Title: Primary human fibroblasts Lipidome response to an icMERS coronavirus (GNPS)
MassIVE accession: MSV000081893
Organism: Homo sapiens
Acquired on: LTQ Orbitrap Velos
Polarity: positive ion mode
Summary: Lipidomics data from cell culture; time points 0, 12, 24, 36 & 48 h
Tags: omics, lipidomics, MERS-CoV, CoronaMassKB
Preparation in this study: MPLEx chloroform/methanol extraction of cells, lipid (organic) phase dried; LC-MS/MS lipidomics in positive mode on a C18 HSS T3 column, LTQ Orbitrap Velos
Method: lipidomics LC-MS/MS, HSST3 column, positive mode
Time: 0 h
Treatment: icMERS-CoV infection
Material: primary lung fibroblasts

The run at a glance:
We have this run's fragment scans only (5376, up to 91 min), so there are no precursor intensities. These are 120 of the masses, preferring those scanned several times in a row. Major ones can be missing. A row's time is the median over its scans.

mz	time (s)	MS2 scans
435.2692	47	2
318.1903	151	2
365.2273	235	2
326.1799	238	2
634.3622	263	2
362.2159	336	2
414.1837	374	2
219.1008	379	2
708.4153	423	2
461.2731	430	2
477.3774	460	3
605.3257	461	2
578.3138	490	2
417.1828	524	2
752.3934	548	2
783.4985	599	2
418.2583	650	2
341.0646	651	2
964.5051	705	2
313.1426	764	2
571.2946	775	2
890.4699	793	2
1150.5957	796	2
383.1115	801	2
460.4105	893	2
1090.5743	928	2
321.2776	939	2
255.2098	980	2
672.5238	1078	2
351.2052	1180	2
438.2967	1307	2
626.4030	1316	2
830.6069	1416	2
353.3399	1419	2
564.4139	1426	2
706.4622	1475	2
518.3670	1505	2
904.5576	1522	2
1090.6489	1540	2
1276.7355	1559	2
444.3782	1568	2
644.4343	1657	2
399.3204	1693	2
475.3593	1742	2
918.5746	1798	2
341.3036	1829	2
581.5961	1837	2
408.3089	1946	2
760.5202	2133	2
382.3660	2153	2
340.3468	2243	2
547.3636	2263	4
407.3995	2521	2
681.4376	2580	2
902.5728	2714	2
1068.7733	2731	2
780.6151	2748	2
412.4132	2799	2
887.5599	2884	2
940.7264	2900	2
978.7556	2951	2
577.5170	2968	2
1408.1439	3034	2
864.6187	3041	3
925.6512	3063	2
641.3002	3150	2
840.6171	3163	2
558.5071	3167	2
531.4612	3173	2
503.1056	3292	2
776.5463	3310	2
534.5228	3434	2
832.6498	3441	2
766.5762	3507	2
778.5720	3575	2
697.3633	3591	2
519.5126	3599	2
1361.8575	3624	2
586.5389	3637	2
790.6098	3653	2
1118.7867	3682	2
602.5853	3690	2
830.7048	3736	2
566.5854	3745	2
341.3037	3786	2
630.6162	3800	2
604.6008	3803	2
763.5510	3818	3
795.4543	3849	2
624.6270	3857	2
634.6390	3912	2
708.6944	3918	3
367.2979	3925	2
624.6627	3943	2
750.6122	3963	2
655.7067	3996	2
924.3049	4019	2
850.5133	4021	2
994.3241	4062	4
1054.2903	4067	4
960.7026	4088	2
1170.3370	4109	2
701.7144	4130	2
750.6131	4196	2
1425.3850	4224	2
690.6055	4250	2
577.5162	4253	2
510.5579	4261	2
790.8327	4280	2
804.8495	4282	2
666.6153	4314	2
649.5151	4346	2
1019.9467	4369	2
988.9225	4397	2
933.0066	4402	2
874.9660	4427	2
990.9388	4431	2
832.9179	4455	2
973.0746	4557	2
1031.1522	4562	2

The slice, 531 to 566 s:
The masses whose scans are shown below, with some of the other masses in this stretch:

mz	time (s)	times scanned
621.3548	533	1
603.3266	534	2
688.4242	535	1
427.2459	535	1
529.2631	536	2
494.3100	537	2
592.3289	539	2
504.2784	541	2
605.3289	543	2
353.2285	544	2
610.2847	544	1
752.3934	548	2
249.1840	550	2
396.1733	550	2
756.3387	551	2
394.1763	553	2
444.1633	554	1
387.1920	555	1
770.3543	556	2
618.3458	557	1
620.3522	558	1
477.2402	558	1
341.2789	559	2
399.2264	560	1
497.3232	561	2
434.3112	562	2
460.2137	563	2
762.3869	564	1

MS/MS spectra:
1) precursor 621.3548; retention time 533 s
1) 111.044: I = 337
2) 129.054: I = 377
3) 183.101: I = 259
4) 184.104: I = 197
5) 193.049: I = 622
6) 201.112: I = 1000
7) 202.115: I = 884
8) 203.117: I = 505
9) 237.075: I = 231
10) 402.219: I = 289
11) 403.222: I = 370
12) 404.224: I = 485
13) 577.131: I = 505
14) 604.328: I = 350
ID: Losses from the precursor: NH3 to 604.328. By mass alone: 129.054 C6H9O3+, 111.044 C6H7O2+.

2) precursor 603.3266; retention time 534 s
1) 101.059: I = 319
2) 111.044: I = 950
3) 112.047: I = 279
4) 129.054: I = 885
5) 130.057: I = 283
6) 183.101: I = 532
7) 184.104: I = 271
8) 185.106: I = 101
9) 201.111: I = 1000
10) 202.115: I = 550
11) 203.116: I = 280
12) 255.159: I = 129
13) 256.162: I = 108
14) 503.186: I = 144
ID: By mass alone: 129.054 C6H9O3+, 111.044 C6H7O2+, 101.059 C5H9O2+.

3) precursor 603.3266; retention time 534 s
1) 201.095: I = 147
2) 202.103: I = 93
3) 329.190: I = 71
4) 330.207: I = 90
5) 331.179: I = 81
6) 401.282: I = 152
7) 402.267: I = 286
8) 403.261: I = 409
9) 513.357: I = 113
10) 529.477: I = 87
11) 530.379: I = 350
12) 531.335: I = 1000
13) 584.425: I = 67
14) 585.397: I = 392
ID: Ion formula probably C30H49O12+. What was isolated is the M+2 isotope of that ion.

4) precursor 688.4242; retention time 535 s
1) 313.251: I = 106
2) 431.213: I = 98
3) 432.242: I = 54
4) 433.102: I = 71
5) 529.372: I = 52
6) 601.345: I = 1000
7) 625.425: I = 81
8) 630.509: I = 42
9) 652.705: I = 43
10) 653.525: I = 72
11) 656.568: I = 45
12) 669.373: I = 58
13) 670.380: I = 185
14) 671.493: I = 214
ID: Tentative formulas, best first: C35H62NO12+, score 0.23.

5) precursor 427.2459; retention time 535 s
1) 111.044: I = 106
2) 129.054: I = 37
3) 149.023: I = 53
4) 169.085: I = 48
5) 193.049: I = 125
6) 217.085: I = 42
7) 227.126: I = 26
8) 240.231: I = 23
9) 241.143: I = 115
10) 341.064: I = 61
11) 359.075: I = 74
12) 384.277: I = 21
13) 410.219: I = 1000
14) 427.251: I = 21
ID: Losses from the precursor: NH3 to 410.219. By mass alone: 111.044 C6H7O2+.

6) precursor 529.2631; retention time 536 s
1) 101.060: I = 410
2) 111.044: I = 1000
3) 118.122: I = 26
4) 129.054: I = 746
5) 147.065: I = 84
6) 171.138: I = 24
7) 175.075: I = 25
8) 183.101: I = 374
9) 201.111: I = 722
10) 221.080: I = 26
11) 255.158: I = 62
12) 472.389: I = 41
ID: By mass alone: 147.065 C6H11O4+, 129.054 C6H9O3+, 111.044 C6H7O2+, 101.060 C5H9O2+. Tentative formulas, best first: C27H37N4O7+, score 0.10.

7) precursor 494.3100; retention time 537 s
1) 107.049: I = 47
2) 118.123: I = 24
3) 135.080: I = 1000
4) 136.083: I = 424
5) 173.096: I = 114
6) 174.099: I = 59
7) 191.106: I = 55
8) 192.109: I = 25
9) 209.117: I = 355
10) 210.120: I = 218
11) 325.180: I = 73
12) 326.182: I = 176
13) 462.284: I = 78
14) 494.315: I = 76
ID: Ion C27H44NO7+, likely [M+NH4]+ of C27H40O7; structure open. Confidence 0.92. Class: Benzene and substituted derivatives.
Fragment ions: 107.049: C7H7O+ | 135.080: C9H11O+ | 173.096: C12H13O+ | 191.106: C12H15O2+ | 209.117: C12H17O3+ | 462.284: C26H40NO6+ | 494.315: precursor
Chance of each structure for C27H40O7 [M+NH4]+: CCCCOCCOCC(O)COc1ccc(C(C)(C)c2ccc(OCC(O)CO)cc2)cc1, p=0.56 | something else, p=0.44

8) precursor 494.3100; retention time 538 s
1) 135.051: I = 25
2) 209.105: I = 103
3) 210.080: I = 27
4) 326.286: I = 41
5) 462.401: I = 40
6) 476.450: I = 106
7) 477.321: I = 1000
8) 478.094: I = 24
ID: Ion formula C27H44NO7+; adduct and structure open. This scan alone may not settle the call. Some main peaks are unassigned, so the spectrum may be mixed.

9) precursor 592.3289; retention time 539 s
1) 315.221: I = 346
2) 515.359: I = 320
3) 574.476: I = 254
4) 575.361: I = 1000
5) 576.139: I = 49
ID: Ion formula C28H50NO12+; adduct and structure open. This scan alone may not settle the call. Some main peaks are unassigned, so the spectrum may be mixed.

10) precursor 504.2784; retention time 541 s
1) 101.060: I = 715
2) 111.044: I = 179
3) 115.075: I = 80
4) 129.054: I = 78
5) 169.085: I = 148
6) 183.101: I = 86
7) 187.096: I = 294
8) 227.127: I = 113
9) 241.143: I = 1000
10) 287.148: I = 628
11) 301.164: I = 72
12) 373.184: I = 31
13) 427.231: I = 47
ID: Ion C24H42NO10+, likely [M+NH4]+ of C24H38O10; structure open. Confidence 0.86.
Fragment ions: 101.060: C5H9O2+ | 111.044: C6H7O2+ | 115.075: C6H11O2+ | 129.054: C6H9O3+ | 169.085: C9H13O3+ | 183.101: C10H15O3+ | 187.096: C9H15O4+ | 227.127: C12H19O4+ | 241.143: C13H21O4+ | 287.148: C14H23O6+ | 301.164: C15H25O6+ | 427.231: C22H35O8+

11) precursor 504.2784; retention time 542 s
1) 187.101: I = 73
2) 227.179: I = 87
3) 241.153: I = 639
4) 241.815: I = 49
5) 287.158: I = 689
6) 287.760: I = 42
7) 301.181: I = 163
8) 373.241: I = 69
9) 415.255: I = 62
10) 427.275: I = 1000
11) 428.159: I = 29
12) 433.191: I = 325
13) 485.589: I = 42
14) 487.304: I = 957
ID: Ion formula probably C24H42NO10+. This scan alone may not settle the call.

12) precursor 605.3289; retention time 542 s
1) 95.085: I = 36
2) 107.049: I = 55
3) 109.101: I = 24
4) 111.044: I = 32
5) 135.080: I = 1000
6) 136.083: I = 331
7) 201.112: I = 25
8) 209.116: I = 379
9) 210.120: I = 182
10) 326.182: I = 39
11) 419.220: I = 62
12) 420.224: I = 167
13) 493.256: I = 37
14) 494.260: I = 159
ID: By mass alone: 135.080 C9H11O+, 107.049 C7H7O+.

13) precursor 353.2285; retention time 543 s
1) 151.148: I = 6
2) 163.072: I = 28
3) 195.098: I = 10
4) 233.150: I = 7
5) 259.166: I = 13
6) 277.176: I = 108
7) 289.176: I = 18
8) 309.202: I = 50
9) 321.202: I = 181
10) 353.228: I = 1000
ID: Losses from the precursor: CH4O to 321.202. Tentative formulas, best first: C18H34NaO5+, score 0.21.

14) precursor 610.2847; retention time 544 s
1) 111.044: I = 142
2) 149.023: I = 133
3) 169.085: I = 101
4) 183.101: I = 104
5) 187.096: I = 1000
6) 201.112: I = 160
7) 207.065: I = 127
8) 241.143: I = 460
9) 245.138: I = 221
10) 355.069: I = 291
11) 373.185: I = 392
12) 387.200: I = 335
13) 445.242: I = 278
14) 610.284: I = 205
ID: By mass alone: 111.044 C6H7O2+.

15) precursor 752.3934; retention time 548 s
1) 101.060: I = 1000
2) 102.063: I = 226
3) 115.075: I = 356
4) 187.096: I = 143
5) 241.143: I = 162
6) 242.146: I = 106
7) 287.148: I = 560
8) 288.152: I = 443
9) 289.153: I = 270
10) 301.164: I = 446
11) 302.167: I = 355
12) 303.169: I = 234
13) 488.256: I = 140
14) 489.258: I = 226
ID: By mass alone: 115.075 C6H11O2+, 101.060 C5H9O2+.

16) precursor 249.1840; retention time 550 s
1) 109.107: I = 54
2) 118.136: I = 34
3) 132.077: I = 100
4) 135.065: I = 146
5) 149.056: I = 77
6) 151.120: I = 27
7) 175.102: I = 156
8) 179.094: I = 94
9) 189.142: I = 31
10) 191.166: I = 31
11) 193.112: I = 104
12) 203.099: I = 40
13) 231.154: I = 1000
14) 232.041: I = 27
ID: Ion formula probably C16H25O2+. This scan alone may not settle the call. Some main peaks are unassigned, so the spectrum may be mixed.

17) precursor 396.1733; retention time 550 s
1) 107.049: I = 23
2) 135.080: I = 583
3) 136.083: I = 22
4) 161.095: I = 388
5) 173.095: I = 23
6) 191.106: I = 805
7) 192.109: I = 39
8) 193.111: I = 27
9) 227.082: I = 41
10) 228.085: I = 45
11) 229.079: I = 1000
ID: Ion formula probably C21H29ClNO4+. What was isolated is the M+2 isotope of that ion. Confidence 0.63.

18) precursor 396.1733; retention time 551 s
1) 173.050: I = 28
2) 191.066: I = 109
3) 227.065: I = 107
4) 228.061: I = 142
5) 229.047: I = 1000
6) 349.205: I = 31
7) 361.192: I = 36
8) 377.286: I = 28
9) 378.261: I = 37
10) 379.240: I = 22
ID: Ion formula probably C21H29ClNO4+. What was isolated is the M+2 isotope of that ion.

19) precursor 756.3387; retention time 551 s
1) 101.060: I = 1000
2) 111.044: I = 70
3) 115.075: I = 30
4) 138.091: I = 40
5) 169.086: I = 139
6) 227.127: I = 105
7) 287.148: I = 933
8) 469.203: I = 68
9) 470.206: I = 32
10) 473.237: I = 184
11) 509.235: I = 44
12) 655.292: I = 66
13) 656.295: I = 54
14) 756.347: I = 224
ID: By mass alone: 111.044 C6H7O2+, 101.060 C5H9O2+. Tentative formulas, best first: C29H59NO19P+, score 0.28.

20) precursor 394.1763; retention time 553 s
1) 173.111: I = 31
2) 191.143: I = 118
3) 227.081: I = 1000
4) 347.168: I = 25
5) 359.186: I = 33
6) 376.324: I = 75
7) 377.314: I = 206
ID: Ion formula C21H29ClNO4+; adduct and structure open. This scan alone may not settle the call.

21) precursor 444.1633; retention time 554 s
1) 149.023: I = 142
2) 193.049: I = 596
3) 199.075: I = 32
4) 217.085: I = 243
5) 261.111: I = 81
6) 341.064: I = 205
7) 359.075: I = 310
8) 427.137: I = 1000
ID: Ion C23H26NO8+, likely [M+NH4]+ of C23H22O8; structure open. Confidence 0.99.
Fragment ions: 149.023: C8H5O3+ | 193.049: C10H9O4+ | 217.085: C13H13O3+ | 261.111: C15H17O4+ | 341.064: C18H13O7+ | 359.075: C18H15O8+ | 427.137: C23H23O8+
Chance of each structure for C23H22O8 [M+NH4]+: O=C1OCCCCCOC(=O)c2ccc(cc2)C(=O)OCCOC(=O)c2ccc1cc2 (in silico), p=0.10 | CC1(C)COC(=O)c2ccc(cc2)C(=O)OCCOC(=O)c2ccc(cc2)C(=O)OC1 (in silico), p=0.07 | something else, p=0.83

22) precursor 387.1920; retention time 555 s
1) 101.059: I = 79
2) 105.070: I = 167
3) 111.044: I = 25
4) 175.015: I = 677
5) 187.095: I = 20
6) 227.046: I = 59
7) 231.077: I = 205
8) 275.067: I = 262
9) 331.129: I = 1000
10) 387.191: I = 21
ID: Losses from the precursor: C4H8 to 331.129. Tentative formulas, best first: C19H32O6P+, score 0.50; C24H28NaO3+, score 0.09. The first would be C19H31O6P as [M+H]+. If C19H32O6P+: assigned product ions: 331.129 C15H24O6P+, 275.067 C11H16O6P+, 231.077 C10H16O4P+, 227.046 C10H12O4P+, 175.015 C6H8O4P+, 105.070 C8H9+, 101.059 C5H9O2+.

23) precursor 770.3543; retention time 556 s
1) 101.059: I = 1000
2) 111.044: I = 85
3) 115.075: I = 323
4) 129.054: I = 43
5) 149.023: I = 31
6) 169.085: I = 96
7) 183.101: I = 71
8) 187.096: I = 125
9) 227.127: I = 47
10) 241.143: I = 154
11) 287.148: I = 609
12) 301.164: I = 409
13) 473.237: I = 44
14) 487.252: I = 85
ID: Ion formula probably C37H56NO16+. Confidence 0.51.
Fragment ions: 101.059: C5H9O2+ | 111.044: C6H7O2+ | 115.075: C6H11O2+ | 129.054: C6H9O3+ | 169.085: C9H13O3+ | 183.101: C10H15O3+ | 187.096: C9H15O4+ | 227.127: C12H19O4+ | 241.143: C13H21O4+ | 287.148: C14H23O6+ | 301.164: C15H25O6+ | 473.237: C23H37O10+ | 487.252: C24H39O10+

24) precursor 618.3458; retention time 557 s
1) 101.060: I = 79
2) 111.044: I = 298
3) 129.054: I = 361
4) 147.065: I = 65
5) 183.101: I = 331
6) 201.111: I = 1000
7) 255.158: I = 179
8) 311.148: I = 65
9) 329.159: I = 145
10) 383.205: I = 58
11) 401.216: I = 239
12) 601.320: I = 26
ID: Likely (AA-BD)3 cyclic, O=C1CCCCC(=O)OCCCCOC(=O)CCCCC(=O)OCCCCOC(=O)CCCCC(=O)OCCCCO1 (C30H48O12, [M+NH4]+). Confidence 0.82. Class: Carboxylic acids and derivatives.
Fragment ions: 101.060: C5H9O2+ | 111.044: C6H7O2+ | 129.054: C6H9O3+ | 147.065: C6H11O4+ | 183.101: C10H15O3+ | 201.111: C10H17O4+ | 255.158: C14H23O4+ | 311.148: C16H23O6+ | 329.159: C16H25O7+ | 383.205: C20H31O7+ | 401.216: C20H33O8+
Chance of each structure for C30H48O12 [M+NH4]+: (AA-BD)3 cyclic, O=C1CCCCC(=O)OCCCCOC(=O)CCCCC(=O)OCCCCOC(=O)CCCCC(=O)OCCCCO1, p=0.82 | something else, p=0.18

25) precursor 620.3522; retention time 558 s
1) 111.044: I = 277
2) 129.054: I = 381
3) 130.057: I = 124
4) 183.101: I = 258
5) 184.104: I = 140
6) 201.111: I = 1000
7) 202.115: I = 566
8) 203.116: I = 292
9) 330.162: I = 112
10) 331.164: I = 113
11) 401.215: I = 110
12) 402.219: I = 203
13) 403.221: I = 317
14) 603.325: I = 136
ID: [M+NH4]+ of C30H48O12; best candidate, uncertain: (AA-BD)3 cyclic, O=C1CCCCC(=O)OCCCCOC(=O)CCCCC(=O)OCCCCOC(=O)CCCCC(=O)OCCCCO1. What was isolated is the M+2 isotope of that ion. Confidence 0.67.

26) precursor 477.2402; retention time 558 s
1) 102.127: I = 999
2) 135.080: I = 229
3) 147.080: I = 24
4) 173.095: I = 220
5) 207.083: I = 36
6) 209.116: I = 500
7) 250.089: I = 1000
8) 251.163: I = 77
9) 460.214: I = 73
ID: Tentative formulas, best first: C25H37N2O5S+, score 0.87. If C25H37N2O5S+: fragments: 460.214 C25H34NO5S+, 251.163 C15H23O3+, 250.089 C13H16NO2S+, 209.116 C12H17O3+, 173.095 C12H13O+, 135.080 C9H11O+, 102.127 C6H16N+.

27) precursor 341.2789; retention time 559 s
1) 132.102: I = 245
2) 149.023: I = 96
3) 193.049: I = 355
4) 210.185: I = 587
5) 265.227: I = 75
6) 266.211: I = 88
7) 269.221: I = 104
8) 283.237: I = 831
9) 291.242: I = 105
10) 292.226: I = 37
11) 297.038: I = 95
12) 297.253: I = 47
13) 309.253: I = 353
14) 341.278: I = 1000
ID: Losses from the precursor: CH4O to 309.253. By mass alone: 132.102 C6H14NO2+.

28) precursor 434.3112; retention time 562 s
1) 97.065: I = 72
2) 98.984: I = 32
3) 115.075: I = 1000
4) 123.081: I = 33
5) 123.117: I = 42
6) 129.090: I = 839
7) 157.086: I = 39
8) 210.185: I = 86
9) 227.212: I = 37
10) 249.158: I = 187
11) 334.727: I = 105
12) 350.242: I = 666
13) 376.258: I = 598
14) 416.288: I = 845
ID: By mass alone: 129.090 C7H13O2+, 115.075 C6H11O2+, 97.065 C6H9O+.

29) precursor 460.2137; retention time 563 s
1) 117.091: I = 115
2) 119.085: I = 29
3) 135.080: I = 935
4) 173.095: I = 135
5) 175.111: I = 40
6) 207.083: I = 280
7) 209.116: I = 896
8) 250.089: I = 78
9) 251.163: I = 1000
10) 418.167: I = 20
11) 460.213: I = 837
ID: Tentative formulas, best first: C25H34NO5S+, score 0.87. The first would be C25H33NO5S as [M+H]+. If C25H34NO5S+: assigned product ions: 251.163 C15H23O3+, 250.089 C13H16NO2S+, 209.116 C12H17O3+, 207.083 C12H15OS+, 173.095 C12H13O+, 135.080 C9H11O+, 117.091 C6H13O2+.

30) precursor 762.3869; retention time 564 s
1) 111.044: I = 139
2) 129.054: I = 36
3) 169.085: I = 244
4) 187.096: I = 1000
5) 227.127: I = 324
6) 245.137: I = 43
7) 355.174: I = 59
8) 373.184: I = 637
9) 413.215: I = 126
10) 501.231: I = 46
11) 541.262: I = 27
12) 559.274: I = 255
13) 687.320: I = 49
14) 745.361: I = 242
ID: Ion formula C36H60NO16+; adduct and structure open. Confidence 0.97.
Fragment ions: 111.044: C6H7O2+ | 169.085: C9H13O3+ | 187.096: C9H15O4+ | 227.127: C12H19O4+ | 245.137: C12H21O5+ | 355.174: C18H27O7+ | 373.184: C18H29O8+ | 413.215: C21H33O8+ | 501.231: C24H37O11+ | 559.274: C27H43O12+ | 687.320: C33H51O15+ | 745.361: C36H57O16+

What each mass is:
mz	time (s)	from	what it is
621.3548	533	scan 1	unassigned
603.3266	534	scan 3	perhaps an isotope peak of C30H49O12+
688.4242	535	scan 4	unassigned
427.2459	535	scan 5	unassigned
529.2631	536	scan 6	unassigned
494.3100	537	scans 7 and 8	probably C27H40O7 [M+NH4]+
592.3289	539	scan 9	probably C28H50NO12+ (the spectrum may be mixed)
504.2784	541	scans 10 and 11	probably C24H38O10 [M+NH4]+
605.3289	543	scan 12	unassigned
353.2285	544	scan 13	unassigned
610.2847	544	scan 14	unassigned
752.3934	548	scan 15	unassigned
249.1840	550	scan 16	tentatively C16H25O2+ (the spectrum may be mixed)
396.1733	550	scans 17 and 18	perhaps an isotope peak of C21H29ClNO4+
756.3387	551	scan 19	unassigned
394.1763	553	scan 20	probably C21H29ClNO4+
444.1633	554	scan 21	probably C23H22O8 [M+NH4]+
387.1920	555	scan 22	unassigned
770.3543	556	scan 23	tentatively C37H56NO16+
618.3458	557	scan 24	likely (AA-BD)3 cyclic, C30H48O12 [M+NH4]+, usually a lab contaminant
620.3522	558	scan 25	perhaps an isotope peak of C30H52NO12+
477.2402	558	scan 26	unassigned
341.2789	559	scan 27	unassigned
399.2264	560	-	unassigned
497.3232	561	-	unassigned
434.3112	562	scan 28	unassigned
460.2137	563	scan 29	unassigned
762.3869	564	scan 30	C36H60NO16+